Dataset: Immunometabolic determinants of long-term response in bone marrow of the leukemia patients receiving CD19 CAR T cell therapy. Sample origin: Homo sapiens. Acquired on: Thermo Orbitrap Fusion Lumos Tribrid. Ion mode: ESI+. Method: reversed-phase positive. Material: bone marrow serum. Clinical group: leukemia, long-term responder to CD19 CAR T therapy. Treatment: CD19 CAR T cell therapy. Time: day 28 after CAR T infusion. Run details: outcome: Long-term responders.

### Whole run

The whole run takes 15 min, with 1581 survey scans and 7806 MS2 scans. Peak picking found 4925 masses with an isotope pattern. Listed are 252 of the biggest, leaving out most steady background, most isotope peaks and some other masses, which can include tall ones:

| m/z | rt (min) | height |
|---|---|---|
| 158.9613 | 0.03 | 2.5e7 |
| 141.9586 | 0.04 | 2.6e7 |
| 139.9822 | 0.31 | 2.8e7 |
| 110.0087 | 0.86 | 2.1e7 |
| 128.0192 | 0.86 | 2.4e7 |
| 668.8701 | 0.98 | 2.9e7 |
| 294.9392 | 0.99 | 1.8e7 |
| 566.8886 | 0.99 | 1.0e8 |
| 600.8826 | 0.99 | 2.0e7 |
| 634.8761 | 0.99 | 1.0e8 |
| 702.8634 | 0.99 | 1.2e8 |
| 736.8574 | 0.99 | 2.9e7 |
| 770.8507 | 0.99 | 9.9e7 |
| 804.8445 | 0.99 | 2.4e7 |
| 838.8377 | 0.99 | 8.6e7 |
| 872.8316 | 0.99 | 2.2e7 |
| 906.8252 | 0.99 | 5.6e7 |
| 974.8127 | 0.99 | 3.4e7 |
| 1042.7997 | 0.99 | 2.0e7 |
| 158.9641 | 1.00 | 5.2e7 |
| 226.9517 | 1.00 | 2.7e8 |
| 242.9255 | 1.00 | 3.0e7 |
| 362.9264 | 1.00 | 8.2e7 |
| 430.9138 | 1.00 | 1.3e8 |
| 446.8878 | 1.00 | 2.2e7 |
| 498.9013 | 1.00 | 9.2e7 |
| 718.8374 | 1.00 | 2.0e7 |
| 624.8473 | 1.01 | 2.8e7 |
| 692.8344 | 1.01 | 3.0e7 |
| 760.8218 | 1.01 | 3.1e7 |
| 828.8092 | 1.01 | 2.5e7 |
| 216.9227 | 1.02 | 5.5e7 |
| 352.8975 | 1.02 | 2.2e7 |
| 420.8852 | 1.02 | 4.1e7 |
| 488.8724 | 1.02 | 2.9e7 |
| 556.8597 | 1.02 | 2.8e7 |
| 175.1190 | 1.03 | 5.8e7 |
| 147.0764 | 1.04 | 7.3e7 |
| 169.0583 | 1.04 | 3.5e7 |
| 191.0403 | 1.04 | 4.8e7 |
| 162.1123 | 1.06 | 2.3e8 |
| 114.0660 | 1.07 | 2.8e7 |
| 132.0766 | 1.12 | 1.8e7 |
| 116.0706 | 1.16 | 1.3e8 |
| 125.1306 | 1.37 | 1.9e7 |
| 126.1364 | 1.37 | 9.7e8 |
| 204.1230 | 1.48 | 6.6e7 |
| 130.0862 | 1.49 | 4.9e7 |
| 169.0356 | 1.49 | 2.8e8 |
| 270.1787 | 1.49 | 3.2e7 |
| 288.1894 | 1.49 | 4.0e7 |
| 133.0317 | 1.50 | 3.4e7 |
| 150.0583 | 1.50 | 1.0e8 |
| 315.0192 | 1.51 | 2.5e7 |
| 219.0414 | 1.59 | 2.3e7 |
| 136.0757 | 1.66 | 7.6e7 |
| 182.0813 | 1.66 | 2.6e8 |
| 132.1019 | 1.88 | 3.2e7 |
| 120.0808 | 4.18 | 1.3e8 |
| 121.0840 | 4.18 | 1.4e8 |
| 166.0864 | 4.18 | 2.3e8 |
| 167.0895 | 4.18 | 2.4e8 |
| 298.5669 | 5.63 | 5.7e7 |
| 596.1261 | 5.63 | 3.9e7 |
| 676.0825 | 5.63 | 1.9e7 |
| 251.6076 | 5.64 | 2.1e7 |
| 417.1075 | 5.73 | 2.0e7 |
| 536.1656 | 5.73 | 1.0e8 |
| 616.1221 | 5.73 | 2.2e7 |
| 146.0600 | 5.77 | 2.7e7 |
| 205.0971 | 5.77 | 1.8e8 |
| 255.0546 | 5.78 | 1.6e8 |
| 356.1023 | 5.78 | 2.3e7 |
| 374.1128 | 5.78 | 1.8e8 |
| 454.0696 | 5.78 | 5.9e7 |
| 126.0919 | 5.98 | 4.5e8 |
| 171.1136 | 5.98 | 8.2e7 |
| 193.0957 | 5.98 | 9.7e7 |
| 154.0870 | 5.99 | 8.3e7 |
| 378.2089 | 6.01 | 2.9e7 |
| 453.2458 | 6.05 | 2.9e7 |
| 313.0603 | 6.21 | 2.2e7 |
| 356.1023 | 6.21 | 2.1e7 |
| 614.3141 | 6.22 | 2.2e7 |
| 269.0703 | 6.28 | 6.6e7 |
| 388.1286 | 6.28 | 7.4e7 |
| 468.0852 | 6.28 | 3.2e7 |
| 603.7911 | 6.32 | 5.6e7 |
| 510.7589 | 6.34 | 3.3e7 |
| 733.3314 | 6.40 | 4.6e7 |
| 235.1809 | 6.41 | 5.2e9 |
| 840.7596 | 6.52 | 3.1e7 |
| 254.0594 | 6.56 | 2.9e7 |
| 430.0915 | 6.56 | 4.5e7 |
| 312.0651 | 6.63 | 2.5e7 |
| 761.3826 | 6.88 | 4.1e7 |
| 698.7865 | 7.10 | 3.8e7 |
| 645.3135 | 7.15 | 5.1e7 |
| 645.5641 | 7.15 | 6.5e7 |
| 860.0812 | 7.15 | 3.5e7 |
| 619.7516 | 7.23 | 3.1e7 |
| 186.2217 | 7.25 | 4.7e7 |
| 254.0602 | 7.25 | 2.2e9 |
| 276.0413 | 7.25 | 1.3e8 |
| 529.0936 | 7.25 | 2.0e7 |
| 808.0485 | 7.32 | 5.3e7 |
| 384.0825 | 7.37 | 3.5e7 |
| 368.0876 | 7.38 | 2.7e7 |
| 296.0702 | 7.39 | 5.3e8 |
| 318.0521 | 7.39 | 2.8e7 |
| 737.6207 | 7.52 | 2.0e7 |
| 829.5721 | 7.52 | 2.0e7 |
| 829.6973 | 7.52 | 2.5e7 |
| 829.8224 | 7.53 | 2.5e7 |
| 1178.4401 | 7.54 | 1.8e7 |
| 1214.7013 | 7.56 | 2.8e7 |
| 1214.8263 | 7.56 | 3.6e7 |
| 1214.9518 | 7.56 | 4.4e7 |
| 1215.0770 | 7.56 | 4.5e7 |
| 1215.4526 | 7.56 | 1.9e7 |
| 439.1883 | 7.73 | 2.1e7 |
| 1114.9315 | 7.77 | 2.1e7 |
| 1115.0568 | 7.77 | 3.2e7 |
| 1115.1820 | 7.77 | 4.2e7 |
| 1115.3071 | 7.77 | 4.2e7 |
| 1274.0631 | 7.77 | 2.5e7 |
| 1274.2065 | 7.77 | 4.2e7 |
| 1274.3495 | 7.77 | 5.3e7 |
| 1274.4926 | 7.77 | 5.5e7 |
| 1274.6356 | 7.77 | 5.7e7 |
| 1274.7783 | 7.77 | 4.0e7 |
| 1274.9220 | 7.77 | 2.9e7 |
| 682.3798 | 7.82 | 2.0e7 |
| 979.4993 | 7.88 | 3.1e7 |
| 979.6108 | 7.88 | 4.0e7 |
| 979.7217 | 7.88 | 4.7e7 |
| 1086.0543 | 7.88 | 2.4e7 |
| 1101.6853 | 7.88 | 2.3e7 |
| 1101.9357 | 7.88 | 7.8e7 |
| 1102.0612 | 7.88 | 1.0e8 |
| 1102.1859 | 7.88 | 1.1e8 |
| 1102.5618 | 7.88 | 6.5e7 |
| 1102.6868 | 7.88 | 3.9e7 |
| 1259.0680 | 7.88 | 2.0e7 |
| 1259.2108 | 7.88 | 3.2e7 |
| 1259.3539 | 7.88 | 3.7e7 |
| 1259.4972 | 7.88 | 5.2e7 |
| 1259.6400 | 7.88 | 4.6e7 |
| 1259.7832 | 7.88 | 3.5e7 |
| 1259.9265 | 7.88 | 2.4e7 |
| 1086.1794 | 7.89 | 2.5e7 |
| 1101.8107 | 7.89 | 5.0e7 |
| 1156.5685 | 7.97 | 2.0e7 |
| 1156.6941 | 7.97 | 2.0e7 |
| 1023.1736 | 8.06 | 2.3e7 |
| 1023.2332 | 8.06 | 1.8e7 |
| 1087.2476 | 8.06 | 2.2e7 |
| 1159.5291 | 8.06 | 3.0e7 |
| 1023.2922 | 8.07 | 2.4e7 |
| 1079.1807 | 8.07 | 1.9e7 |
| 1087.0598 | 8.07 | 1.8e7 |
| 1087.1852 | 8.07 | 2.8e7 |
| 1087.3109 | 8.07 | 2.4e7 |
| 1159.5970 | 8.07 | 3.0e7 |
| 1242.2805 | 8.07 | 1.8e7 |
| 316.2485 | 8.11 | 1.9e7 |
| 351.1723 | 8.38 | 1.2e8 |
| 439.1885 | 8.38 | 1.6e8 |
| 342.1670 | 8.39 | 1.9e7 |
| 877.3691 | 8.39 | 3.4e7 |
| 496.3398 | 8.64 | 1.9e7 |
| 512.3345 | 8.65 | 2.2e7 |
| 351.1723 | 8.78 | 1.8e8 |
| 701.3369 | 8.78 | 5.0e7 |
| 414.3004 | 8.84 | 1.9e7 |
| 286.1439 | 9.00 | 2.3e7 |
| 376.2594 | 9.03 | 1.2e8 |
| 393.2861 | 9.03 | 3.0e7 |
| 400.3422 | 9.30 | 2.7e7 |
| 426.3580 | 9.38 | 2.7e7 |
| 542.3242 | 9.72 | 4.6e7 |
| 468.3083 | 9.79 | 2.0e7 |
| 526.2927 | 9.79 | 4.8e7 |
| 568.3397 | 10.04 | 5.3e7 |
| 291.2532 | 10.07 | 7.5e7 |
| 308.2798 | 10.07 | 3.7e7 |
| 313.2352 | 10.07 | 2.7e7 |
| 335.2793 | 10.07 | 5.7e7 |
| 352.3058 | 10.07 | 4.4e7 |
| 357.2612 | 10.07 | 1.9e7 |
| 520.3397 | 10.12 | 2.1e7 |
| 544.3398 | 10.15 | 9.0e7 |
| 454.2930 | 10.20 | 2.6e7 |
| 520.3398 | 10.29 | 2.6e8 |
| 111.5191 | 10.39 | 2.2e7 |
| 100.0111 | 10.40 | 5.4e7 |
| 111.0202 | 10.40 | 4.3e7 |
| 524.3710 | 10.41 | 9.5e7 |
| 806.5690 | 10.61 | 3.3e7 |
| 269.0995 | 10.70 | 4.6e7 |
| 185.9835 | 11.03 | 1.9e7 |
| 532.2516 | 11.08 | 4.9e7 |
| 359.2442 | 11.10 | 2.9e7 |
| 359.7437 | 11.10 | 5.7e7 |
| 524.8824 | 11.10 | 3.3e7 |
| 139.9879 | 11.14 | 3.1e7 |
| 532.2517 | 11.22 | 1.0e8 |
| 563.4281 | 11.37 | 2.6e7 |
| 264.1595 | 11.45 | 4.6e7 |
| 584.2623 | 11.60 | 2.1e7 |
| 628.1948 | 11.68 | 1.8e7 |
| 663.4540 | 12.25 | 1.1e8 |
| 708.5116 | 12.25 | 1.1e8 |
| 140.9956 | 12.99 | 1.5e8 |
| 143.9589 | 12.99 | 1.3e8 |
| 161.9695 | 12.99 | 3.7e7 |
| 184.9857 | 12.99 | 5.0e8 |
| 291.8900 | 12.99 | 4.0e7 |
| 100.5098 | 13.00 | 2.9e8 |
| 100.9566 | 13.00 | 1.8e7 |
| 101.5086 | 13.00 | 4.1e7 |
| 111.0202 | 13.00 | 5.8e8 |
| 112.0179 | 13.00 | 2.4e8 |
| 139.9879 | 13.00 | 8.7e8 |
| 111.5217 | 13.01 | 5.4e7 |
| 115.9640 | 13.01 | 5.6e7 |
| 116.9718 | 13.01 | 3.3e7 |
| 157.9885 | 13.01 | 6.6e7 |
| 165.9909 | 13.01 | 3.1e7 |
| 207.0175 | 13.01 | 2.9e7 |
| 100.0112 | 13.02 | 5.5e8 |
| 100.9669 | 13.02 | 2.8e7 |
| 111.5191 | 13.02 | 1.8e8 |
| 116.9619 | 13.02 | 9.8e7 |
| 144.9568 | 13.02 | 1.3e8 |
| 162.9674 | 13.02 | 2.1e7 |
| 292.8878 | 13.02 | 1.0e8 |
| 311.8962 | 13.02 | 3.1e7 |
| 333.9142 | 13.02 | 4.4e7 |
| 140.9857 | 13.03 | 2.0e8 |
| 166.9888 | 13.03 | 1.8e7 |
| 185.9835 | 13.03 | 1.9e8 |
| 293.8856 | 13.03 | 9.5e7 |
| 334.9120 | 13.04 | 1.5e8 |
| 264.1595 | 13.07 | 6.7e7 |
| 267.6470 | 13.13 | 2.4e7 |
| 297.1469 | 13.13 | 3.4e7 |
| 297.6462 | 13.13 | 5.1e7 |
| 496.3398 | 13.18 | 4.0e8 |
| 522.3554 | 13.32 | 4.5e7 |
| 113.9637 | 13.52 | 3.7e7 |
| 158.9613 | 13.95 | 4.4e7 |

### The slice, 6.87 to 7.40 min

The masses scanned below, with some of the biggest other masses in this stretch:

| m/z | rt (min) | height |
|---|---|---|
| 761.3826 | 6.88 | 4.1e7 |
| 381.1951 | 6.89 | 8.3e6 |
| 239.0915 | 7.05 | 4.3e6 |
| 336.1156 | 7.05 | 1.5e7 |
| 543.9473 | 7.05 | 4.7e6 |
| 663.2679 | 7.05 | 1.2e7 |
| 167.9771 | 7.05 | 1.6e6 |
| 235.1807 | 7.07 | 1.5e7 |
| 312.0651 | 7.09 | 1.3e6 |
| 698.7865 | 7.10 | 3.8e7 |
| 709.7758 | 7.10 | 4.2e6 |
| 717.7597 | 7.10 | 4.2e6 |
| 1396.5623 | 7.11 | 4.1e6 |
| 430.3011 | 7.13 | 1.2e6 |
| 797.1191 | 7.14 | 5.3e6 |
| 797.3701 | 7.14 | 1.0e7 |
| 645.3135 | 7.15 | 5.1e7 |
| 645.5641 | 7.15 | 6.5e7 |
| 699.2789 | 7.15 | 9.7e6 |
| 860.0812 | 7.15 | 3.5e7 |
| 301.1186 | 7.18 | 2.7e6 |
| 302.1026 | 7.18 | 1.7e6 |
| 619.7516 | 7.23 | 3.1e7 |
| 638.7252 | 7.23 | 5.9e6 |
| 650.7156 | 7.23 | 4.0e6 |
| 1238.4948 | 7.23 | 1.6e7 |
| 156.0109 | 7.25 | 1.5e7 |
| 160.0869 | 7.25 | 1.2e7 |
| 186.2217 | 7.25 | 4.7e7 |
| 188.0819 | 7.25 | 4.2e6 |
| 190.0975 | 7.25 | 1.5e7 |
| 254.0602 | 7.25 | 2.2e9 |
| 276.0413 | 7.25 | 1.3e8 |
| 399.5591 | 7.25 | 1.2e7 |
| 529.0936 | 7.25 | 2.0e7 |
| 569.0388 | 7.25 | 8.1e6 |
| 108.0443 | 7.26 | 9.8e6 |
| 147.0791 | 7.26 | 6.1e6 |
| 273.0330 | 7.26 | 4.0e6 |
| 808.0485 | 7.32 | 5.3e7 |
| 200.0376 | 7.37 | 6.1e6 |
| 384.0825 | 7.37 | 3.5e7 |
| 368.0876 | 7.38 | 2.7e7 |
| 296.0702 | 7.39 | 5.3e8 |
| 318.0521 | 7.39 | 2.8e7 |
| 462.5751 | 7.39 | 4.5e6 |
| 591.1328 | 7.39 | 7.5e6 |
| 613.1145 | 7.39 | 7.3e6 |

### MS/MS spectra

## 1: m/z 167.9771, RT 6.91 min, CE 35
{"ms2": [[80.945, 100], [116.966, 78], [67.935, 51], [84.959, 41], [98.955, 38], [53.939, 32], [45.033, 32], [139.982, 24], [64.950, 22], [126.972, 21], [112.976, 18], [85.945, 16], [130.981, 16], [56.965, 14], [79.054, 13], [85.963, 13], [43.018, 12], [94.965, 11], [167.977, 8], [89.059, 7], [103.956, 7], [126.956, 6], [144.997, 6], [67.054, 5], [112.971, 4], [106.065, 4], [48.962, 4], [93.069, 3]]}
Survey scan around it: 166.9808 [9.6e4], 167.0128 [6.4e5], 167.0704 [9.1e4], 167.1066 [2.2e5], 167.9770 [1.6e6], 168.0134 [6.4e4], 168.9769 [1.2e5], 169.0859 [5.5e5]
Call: Likely inorganic or metal-containing ion. Estimated probability 0.80.

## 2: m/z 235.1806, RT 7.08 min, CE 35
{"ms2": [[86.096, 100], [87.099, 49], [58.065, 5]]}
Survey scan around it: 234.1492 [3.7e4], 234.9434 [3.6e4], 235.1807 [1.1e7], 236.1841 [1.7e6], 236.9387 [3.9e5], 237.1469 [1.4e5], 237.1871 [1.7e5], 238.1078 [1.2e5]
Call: Likely formula C14H22N2O ([M+H]+, ion C14H23N2O+). Estimated probability 0.99. Likely class: Benzene and substituted derivatives.
Fragment ions:
  86.096 C5H12N+
  58.065 C3H8N+

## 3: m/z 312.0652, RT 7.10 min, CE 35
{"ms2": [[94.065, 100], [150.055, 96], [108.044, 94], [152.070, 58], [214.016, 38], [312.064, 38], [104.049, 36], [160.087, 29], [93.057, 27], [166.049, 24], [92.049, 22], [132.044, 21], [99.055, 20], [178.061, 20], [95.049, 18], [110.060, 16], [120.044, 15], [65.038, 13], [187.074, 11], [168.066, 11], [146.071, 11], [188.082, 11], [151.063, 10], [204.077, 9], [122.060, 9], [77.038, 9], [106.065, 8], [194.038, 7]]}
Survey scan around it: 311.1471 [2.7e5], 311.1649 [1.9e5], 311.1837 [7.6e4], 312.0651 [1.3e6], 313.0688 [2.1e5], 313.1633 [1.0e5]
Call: Likely formula C12H13N3O5S ([M+H]+, ion C12H14N3O5S+). Estimated probability 1.00. Likely class: Benzene and substituted derivatives.
Ranked candidates for C12H13N3O5S [M+H]+:
  Cc1cc(NS(=O)(=O)c2ccc(NC(=O)CO)cc2)no1 (in silico): 0.23
  other: 0.77
Fragment ions:
  312.064 precursor
  214.016 C8H8NO4S+ loss of C4H6N2O
  204.077 C10H10N3O2+
  194.038 C8H8N3OS+
  188.082 C10H10N3O+
  187.074 C10H9N3O+•
  178.061 C8H8N3O2+
  168.066 C8H10NO3+
  166.049 C8H8NO3+
  160.087 C9H10N3+
  152.070 C8H10NO2+
  151.063 C8H9NO2+•
  150.055 C8H8NO2+
  146.071 C8H8N3+
  132.044 C8H6NO+
  122.060 C7H8NO+
  120.044 C7H6NO+
  110.060 C6H8NO+
  108.044 C6H6NO+
  106.065 C7H8N+
  104.049 C7H6N+
  99.055 C4H7N2O+
  95.049 C6H7O+
  94.065 C6H8N+
  93.057 C6H7N+•
  92.049 C6H6N+
  77.038 C6H5+
  65.038 C5H5+

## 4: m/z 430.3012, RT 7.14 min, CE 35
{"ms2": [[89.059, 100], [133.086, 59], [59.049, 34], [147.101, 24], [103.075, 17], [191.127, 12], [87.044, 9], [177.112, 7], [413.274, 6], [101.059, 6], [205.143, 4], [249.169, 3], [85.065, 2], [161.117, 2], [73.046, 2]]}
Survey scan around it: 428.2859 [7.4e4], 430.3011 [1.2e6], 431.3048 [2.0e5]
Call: Likely formula C19H40O9 ([M+NH4]+, ion C19H44NO9+). Estimated probability 0.96. Likely class: Organooxygen compounds.
Fragment ions:
  413.274 C19H41O9+ loss of NH3
  191.127 C9H19O4+
  177.112 C8H17O4+
  147.101 C7H15O3+
  133.086 C6H13O3+
  103.075 C5H11O2+
  101.059 C5H9O2+
  89.059 C4H9O2+
  87.044 C4H7O2+
  59.049 C3H7O+

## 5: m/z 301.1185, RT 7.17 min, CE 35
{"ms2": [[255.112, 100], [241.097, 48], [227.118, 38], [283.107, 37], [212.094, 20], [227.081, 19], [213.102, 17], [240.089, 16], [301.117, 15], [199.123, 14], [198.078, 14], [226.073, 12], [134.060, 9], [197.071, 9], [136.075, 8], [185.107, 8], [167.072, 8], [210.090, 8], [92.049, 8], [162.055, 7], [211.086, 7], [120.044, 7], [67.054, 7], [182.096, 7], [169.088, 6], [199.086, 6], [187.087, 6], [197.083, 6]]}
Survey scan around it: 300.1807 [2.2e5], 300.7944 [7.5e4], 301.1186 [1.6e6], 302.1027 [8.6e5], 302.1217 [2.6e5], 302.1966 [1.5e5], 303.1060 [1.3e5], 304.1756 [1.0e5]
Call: Likely formula C16H16N2O4 ([M+H]+, ion C16H17N2O4+). Estimated probability 0.81.
Fragment ions:
  301.117 precursor
  283.107 C16H15N2O3+ loss of H2O
  255.112 C15H15N2O2+ loss of CH2O2
  241.097 C14H13N2O2+ loss of C2H4O2
  240.089 C14H12N2O2+•
  227.118 C14H15N2O+ loss of C2H2O3
  227.081 C13H11N2O2+ loss of C3H6O2
  226.073 C13H10N2O2+•
  213.102 C13H13N2O+ loss of C3H4O3
  212.094 C13H12N2O+•
  211.086 C13H11N2O+ loss of C3H6O3
  210.090 C14H12NO+ loss of C2H5NO3
  199.123 C13H15N2+
  199.086 C12H11N2O+
  198.078 C12H10N2O+•
  197.071 C12H9N2O+
  187.087 C11H11N2O+
  185.107 C12H13N2+
  182.096 C13H12N+
  162.055 C9H8NO2+
  136.075 C8H10NO+
  134.060 C8H8NO+
  120.044 C7H6NO+
  92.049 C6H6N+
  67.054 C5H7+

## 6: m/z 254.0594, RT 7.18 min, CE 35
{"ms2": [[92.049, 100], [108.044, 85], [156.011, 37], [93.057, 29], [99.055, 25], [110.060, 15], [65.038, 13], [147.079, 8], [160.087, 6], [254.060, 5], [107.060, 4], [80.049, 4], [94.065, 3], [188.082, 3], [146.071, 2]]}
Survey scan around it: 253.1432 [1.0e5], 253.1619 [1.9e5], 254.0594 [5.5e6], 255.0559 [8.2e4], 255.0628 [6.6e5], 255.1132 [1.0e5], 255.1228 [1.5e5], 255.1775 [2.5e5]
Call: Likely formula C10H11N3O3S ([M+H]+, ion C10H12N3O3S+). Estimated probability 0.99. Likely class: Benzene and substituted derivatives.
Fragment ions:
  254.060 precursor
  160.087 C9H10N3+ loss of CH2O3S
  156.011 C6H6NO2S+ loss of C4H6N2O
  110.060 C6H8NO+
  108.044 C6H6NO+
  107.060 C6H7N2+
  99.055 C4H7N2O+
  93.057 C6H7N+•
  92.049 C6H6N+
  80.049 C5H6N+
  65.038 C5H5+

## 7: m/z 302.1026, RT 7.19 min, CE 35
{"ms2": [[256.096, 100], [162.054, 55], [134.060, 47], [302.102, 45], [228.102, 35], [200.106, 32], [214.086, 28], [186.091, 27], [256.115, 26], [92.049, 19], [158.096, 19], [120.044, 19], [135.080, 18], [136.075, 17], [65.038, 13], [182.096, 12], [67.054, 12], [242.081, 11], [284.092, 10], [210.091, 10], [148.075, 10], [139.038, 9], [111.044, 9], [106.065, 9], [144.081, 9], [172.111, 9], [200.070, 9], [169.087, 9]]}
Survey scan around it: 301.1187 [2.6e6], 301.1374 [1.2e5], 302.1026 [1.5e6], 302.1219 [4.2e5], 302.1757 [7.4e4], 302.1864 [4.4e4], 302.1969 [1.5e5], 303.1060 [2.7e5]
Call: Likely formula C16H15NO5 ([M+H]+, ion C16H16NO5+). Estimated probability 0.74.
Fragment ions:
  302.102 precursor
  256.096 C15H14NO3+ loss of CH2O2
  242.081 C14H12NO3+ loss of C2H4O2
  228.102 C14H14NO2+ loss of C2H2O3
  214.086 C13H12NO2+ loss of C3H4O3
  210.091 C14H12NO+ loss of C2H4O4
  200.106 C13H14NO+
  200.070 C12H10NO2+
  186.091 C12H12NO+
  182.096 C13H12N+
  172.111 C12H14N+
  162.054 C9H8NO2+
  158.096 C11H12N+
  148.075 C9H10NO+
  144.081 C10H10N+
  139.038 C7H7O3+
  136.075 C8H10NO+
  135.080 C9H11O+
  134.060 C8H8NO+
  120.044 C7H6NO+
  111.044 C6H7O2+
  106.065 C7H8N+
  92.049 C6H6N+
  67.054 C5H7+
  65.038 C5H5+

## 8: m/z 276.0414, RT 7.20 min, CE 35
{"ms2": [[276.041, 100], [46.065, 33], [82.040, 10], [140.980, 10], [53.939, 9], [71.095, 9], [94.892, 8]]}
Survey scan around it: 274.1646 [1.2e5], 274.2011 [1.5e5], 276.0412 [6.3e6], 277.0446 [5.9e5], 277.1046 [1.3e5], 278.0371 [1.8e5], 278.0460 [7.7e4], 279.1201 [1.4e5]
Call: Appears at about the same time as scan 6, and together they fit one molecule, C10H11N3O3S, as [M+H]+ there and [M+Na]+ here. That would make the ion C10H11N3NaO3S+.
Fragment ions:
  276.041 precursor
  82.040 C3H4N3+
  46.065 C2H8N+

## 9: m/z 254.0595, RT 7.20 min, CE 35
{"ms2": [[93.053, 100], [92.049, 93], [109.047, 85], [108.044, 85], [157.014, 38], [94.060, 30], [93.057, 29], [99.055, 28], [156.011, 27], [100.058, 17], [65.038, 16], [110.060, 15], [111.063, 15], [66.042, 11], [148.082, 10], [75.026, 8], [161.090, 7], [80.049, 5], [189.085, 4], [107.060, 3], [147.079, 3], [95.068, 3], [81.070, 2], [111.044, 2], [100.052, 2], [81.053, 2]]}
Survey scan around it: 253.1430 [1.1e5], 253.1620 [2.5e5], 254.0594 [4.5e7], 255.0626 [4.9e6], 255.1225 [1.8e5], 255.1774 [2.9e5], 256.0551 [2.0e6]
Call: Likely formula C10H11N3O3S ([M+H]+, ion C10H12N3O3S+). Estimated probability 1.00. Likely class: Benzene and substituted derivatives.
Fragment ions:
  156.011 C6H6NO2S+ loss of C4H6N2O
  110.060 C6H8NO+
  108.044 C6H6NO+
  99.055 C4H7N2O+
  93.057 C6H7N+•
  92.049 C6H6N+
  80.049 C5H6N+
  75.026 C3H7S+
  65.038 C5H5+

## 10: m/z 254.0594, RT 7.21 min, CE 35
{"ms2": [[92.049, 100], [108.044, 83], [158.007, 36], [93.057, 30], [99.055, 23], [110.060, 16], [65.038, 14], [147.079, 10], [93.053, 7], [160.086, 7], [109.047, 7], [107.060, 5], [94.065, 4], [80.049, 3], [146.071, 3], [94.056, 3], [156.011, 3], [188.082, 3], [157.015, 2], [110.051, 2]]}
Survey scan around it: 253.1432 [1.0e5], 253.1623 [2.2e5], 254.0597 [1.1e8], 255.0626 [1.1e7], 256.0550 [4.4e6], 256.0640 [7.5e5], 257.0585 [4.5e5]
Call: Likely formula C10H11N3O3S ([M+H]+, ion C10H12N3O3S+). Estimated probability 1.00. Likely class: Benzene and substituted derivatives.
Fragment ions:
  160.086 C9H10N3+ loss of CH2O3S
  110.060 C6H8NO+
  108.044 C6H6NO+
  107.060 C6H7N2+
  99.055 C4H7N2O+
  94.065 C6H8N+
  93.057 C6H7N+•
  92.049 C6H6N+
  65.038 C5H5+

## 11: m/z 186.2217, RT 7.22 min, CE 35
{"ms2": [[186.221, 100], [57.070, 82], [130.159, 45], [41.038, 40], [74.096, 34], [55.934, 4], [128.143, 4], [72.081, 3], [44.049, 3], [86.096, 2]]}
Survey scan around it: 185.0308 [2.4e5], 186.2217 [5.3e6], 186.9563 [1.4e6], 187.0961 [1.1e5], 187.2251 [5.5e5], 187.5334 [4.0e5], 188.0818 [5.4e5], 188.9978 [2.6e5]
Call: Tributylamine, C12H27N, [M+H]+, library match (level 2). SMILES C(CCC)N(CCCC)CCCC.
Fragment ions:
  186.221 precursor
  130.159 C8H20N+ loss of C4H8
  128.143 C8H18N+ loss of C4H10
  86.096 C5H12N+
  74.096 C4H12N+
  72.081 C4H10N+
  57.070 C4H9+

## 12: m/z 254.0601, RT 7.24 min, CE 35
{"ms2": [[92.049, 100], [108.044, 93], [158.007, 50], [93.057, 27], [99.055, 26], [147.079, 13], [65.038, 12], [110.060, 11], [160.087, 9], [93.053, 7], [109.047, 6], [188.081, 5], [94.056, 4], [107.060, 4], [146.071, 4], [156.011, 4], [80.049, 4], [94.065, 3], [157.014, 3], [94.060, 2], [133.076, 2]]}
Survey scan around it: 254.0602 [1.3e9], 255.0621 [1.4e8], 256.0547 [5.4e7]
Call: The ion is C10H12N3O3S+. Estimated probability 1.00. Likely class: Benzene and substituted derivatives.
Fragment ions:
  188.081 C10H10N3O+ loss of H2O2S
  160.087 C9H10N3+ loss of CH2O3S
  147.079 C8H9N3+•
  110.060 C6H8NO+
  108.044 C6H6NO+
  99.055 C4H7N2O+
  93.057 C6H7N+•
  92.049 C6H6N+
  65.038 C5H5+

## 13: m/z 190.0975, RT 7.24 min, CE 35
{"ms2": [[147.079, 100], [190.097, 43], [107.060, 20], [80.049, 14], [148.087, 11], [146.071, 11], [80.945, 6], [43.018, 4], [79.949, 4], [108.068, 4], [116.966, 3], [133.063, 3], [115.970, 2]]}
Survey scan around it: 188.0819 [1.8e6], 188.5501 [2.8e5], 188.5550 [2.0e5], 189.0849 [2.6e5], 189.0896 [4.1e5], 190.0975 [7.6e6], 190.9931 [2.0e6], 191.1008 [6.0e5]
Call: Ion formula probably C10H12N3O+. Estimated probability 0.81.
Ranked candidates for C10H11N3O [M+H]+:
  1-(6-amino-1H-benzimidazol-2-yl)propan-2-one, CC(=O)Cc1nc2ccc(N)cc2[nH]1: 0.21
  other: 0.79
Fragment ions:
  190.097 precursor
  148.087 C8H10N3+ loss of C2H2O
  147.079 C8H9N3+•
  146.071 C8H8N3+ loss of C2H4O
  107.060 C6H7N2+ loss of C4H5NO
  80.049 C5H6N+
  43.018 C2H3O+

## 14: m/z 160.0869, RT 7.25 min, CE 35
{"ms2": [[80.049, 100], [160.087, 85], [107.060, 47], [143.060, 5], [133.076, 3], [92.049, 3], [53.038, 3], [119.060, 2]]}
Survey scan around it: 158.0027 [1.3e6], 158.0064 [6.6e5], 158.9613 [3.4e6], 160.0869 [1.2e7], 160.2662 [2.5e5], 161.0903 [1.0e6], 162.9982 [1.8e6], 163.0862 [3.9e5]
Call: The ion is C9H10N3+. Estimated probability 1.00.
Fragment ions:
  160.087 precursor
  143.060 C9H7N2+ loss of NH3
  107.060 C6H7N2+ loss of C3H3N
  80.049 C5H6N+ loss of C4H4N2

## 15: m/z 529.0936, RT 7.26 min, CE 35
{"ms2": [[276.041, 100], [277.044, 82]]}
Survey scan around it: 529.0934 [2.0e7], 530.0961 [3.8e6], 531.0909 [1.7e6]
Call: Comes out with scan 6, and together they fit one molecule, C10H11N3O3S, as [M+H]+ there and [2M+Na]+ here. That would make the ion C20H22N6NaO6S2+.

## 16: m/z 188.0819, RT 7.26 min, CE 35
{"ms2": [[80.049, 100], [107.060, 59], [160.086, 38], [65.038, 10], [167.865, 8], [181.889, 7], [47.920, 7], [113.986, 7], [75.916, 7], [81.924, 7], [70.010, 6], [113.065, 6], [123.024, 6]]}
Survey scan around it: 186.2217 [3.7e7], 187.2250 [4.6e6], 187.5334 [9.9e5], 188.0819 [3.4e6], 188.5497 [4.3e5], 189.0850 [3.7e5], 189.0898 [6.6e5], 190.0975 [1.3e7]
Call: The ion is C10H10N3O+. Estimated probability 0.96.
Fragment ions:
  160.086 C9H10N3+ loss of CO
  107.060 C6H7N2+ loss of C4H3NO
  80.049 C5H6N+
  65.038 C5H5+

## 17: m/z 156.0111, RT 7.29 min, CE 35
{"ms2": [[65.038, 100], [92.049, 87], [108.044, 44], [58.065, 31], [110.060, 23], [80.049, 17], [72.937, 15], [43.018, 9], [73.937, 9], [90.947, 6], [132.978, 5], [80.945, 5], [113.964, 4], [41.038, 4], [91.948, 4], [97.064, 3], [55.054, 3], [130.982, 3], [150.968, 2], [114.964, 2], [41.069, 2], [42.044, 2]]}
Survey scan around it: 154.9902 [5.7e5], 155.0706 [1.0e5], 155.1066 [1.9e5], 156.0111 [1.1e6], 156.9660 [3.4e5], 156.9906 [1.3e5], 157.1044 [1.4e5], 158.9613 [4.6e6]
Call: Elutes with scan 6, whose fragments include this mass, so it may be a piece formed before the scan. From this scan alone: The ion is C6H6NO2S+. Estimated probability 0.99. Likely class: Benzene and substituted derivatives. Possibly formed in the source.
Fragment ions:
  113.964 C3NO2S+ loss of C3H6
  108.044 C6H6NO+ loss of OS
  92.049 C6H6N+ loss of O2S
  80.049 C5H6N+ loss of CO2S
  65.038 C5H5+ loss of CHNO2S
  43.018 C2H3O+

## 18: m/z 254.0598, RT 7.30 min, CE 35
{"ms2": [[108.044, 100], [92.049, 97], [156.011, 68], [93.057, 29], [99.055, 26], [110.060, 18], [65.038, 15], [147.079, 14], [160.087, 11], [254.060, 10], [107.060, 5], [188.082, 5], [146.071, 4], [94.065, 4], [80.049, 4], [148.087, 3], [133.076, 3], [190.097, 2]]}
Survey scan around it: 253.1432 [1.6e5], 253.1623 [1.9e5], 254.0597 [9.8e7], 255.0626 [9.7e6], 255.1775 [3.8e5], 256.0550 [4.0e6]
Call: The ion is C10H12N3O3S+. Estimated probability 1.00. Likely class: Benzene and substituted derivatives.
Fragment ions:
  254.060 precursor
  188.082 C10H10N3O+ loss of H2O2S
  160.087 C9H10N3+ loss of CH2O3S
  156.011 C6H6NO2S+ loss of C4H6N2O
  147.079 C8H9N3+•
  146.071 C8H8N3+
  110.060 C6H8NO+
  108.044 C6H6NO+
  107.060 C6H7N2+
  99.055 C4H7N2O+
  93.057 C6H7N+•
  92.049 C6H6N+
  65.038 C5H5+

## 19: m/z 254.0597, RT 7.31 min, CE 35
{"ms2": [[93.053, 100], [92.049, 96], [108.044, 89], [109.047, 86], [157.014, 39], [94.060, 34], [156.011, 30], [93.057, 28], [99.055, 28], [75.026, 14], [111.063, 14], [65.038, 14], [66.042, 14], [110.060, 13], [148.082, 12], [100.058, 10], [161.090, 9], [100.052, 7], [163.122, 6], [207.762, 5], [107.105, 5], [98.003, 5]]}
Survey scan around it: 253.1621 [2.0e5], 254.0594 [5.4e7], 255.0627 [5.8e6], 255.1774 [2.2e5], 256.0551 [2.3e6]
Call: Likely formula C10H11N3O3S ([M+H]+, ion C10H12N3O3S+). Estimated probability 1.00. Likely class: Benzene and substituted derivatives.
Fragment ions:
  156.011 C6H6NO2S+ loss of C4H6N2O
  110.060 C6H8NO+
  108.044 C6H6NO+
  99.055 C4H7N2O+
  93.057 C6H7N+•
  92.049 C6H6N+
  75.026 C3H7S+
  65.038 C5H5+

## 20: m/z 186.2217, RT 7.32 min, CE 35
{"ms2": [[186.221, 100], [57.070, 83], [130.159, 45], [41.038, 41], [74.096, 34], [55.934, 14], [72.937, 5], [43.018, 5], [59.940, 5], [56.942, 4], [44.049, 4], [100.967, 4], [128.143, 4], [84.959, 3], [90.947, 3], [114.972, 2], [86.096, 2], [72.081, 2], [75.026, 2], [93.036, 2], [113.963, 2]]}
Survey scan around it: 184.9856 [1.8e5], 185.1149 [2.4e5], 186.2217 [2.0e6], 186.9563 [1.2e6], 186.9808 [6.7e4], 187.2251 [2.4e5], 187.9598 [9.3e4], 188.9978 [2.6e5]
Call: The ion is C12H28N+. Estimated probability 1.00. Likely class: Organonitrogen compounds.
Fragment ions:
  186.221 precursor
  130.159 C8H20N+ loss of C4H8
  128.143 C8H18N+ loss of C4H10
  74.096 C4H12N+
  57.070 C4H9+
  44.049 C2H6N+
  41.038 C3H5+

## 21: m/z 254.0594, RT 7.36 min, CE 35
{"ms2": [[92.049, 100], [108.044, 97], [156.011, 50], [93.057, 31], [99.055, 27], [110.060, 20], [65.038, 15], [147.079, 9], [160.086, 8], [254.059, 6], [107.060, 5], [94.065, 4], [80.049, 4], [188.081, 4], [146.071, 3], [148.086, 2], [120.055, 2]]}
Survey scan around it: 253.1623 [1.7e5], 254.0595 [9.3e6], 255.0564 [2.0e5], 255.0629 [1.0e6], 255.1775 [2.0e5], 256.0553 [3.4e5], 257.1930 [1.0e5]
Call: Likely formula C10H11N3O3S ([M+H]+, ion C10H12N3O3S+). Estimated probability 0.98. Likely class: Benzene and substituted derivatives.
Fragment ions:
  254.059 precursor
  160.086 C9H10N3+ loss of CH2O3S
  156.011 C6H6NO2S+ loss of C4H6N2O
  110.060 C6H8NO+
  108.044 C6H6NO+
  107.060 C6H7N2+
  99.055 C4H7N2O+
  94.065 C6H8N+
  93.057 C6H7N+•
  92.049 C6H6N+
  65.038 C5H5+

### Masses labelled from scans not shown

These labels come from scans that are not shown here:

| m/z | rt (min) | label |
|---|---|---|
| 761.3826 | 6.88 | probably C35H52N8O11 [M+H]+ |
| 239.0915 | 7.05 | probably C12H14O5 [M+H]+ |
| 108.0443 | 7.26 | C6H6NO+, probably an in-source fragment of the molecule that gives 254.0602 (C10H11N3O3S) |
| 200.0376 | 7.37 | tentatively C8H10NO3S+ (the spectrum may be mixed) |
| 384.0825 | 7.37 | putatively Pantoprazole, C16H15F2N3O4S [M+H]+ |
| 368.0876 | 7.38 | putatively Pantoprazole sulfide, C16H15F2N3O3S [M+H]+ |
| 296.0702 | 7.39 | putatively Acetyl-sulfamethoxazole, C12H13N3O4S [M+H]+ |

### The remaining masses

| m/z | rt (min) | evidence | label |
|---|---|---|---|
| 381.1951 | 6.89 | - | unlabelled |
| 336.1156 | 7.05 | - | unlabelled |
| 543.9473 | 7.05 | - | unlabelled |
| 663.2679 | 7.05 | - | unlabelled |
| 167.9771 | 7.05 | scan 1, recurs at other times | probably an inorganic or metal-containing ion (perhaps background, or a peak's tail) |
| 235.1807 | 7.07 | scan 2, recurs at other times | probably C14H22N2O [M+H]+ (perhaps background, or a peak's tail) |
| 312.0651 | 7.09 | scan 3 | probably C12H13N3O5S [M+H]+ |
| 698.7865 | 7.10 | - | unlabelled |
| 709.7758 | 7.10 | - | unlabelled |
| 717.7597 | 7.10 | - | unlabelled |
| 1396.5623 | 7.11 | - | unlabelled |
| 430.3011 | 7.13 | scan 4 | probably C19H40O9 [M+NH4]+ |
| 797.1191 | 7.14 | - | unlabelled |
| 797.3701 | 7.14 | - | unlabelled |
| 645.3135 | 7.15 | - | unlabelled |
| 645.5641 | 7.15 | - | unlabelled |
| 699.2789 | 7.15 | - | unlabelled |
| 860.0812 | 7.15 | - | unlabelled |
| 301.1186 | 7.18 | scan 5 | probably C16H16N2O4 [M+H]+ |
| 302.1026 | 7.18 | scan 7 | probably C16H15NO5 [M+H]+ |
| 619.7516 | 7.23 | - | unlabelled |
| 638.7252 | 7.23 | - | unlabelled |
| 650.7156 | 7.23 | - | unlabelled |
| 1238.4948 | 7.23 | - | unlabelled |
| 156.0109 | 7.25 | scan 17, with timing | C6H6NO2S+, probably an in-source fragment of the molecule that gives 254.0602 (C10H11N3O3S) |
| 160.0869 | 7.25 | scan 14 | C9H10N3+ |
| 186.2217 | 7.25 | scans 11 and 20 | putatively Tributylamine, C12H27N [M+H]+, usually a lab contaminant |
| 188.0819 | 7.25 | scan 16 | C10H10N3O+ |
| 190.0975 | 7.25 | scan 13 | tentatively C10H12N3O+ |
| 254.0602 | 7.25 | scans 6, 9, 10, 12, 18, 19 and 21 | probably C10H11N3O3S [M+H]+ |
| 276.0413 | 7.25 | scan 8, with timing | probably [M+Na]+ of the molecule that gives 254.0602 (C10H11N3O3S) |
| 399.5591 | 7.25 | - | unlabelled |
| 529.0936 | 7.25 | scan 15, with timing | probably [2M+Na]+ of the molecule that gives 254.0602 (C10H11N3O3S) |
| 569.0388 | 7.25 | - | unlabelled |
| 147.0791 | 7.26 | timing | probably an in-source fragment of the molecule that gives 190.0975 (tentatively C10H12N3O+) |
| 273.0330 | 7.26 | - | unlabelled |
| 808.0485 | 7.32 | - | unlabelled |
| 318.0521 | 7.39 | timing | probably [M+Na]+ of the molecule that gives 296.0702 (putatively Acetyl-sulfamethoxazole) |
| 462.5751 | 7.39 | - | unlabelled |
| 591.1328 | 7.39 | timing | probably [2M+H]+ of the molecule that gives 296.0702 (putatively Acetyl-sulfamethoxazole) |
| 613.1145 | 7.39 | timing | probably [2M+Na]+ of the molecule that gives 296.0702 (putatively Acetyl-sulfamethoxazole) |

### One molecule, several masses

- At 7.25 min, 5 masses probably come from one molecule, C10H11N3O3S: 254.0602 [M+H]+, 276.0413 [M+Na]+, 529.0936 [2M+Na]+, 108.0443 fragment and 156.0109 fragment.
- At 7.39 min, 4 masses probably come from one molecule, putatively Acetyl-sulfamethoxazole (C12H13N3O4S): 296.0702 [M+H]+, 318.0521 [M+Na]+, 591.1328 [2M+H]+ and 613.1145 [2M+Na]+.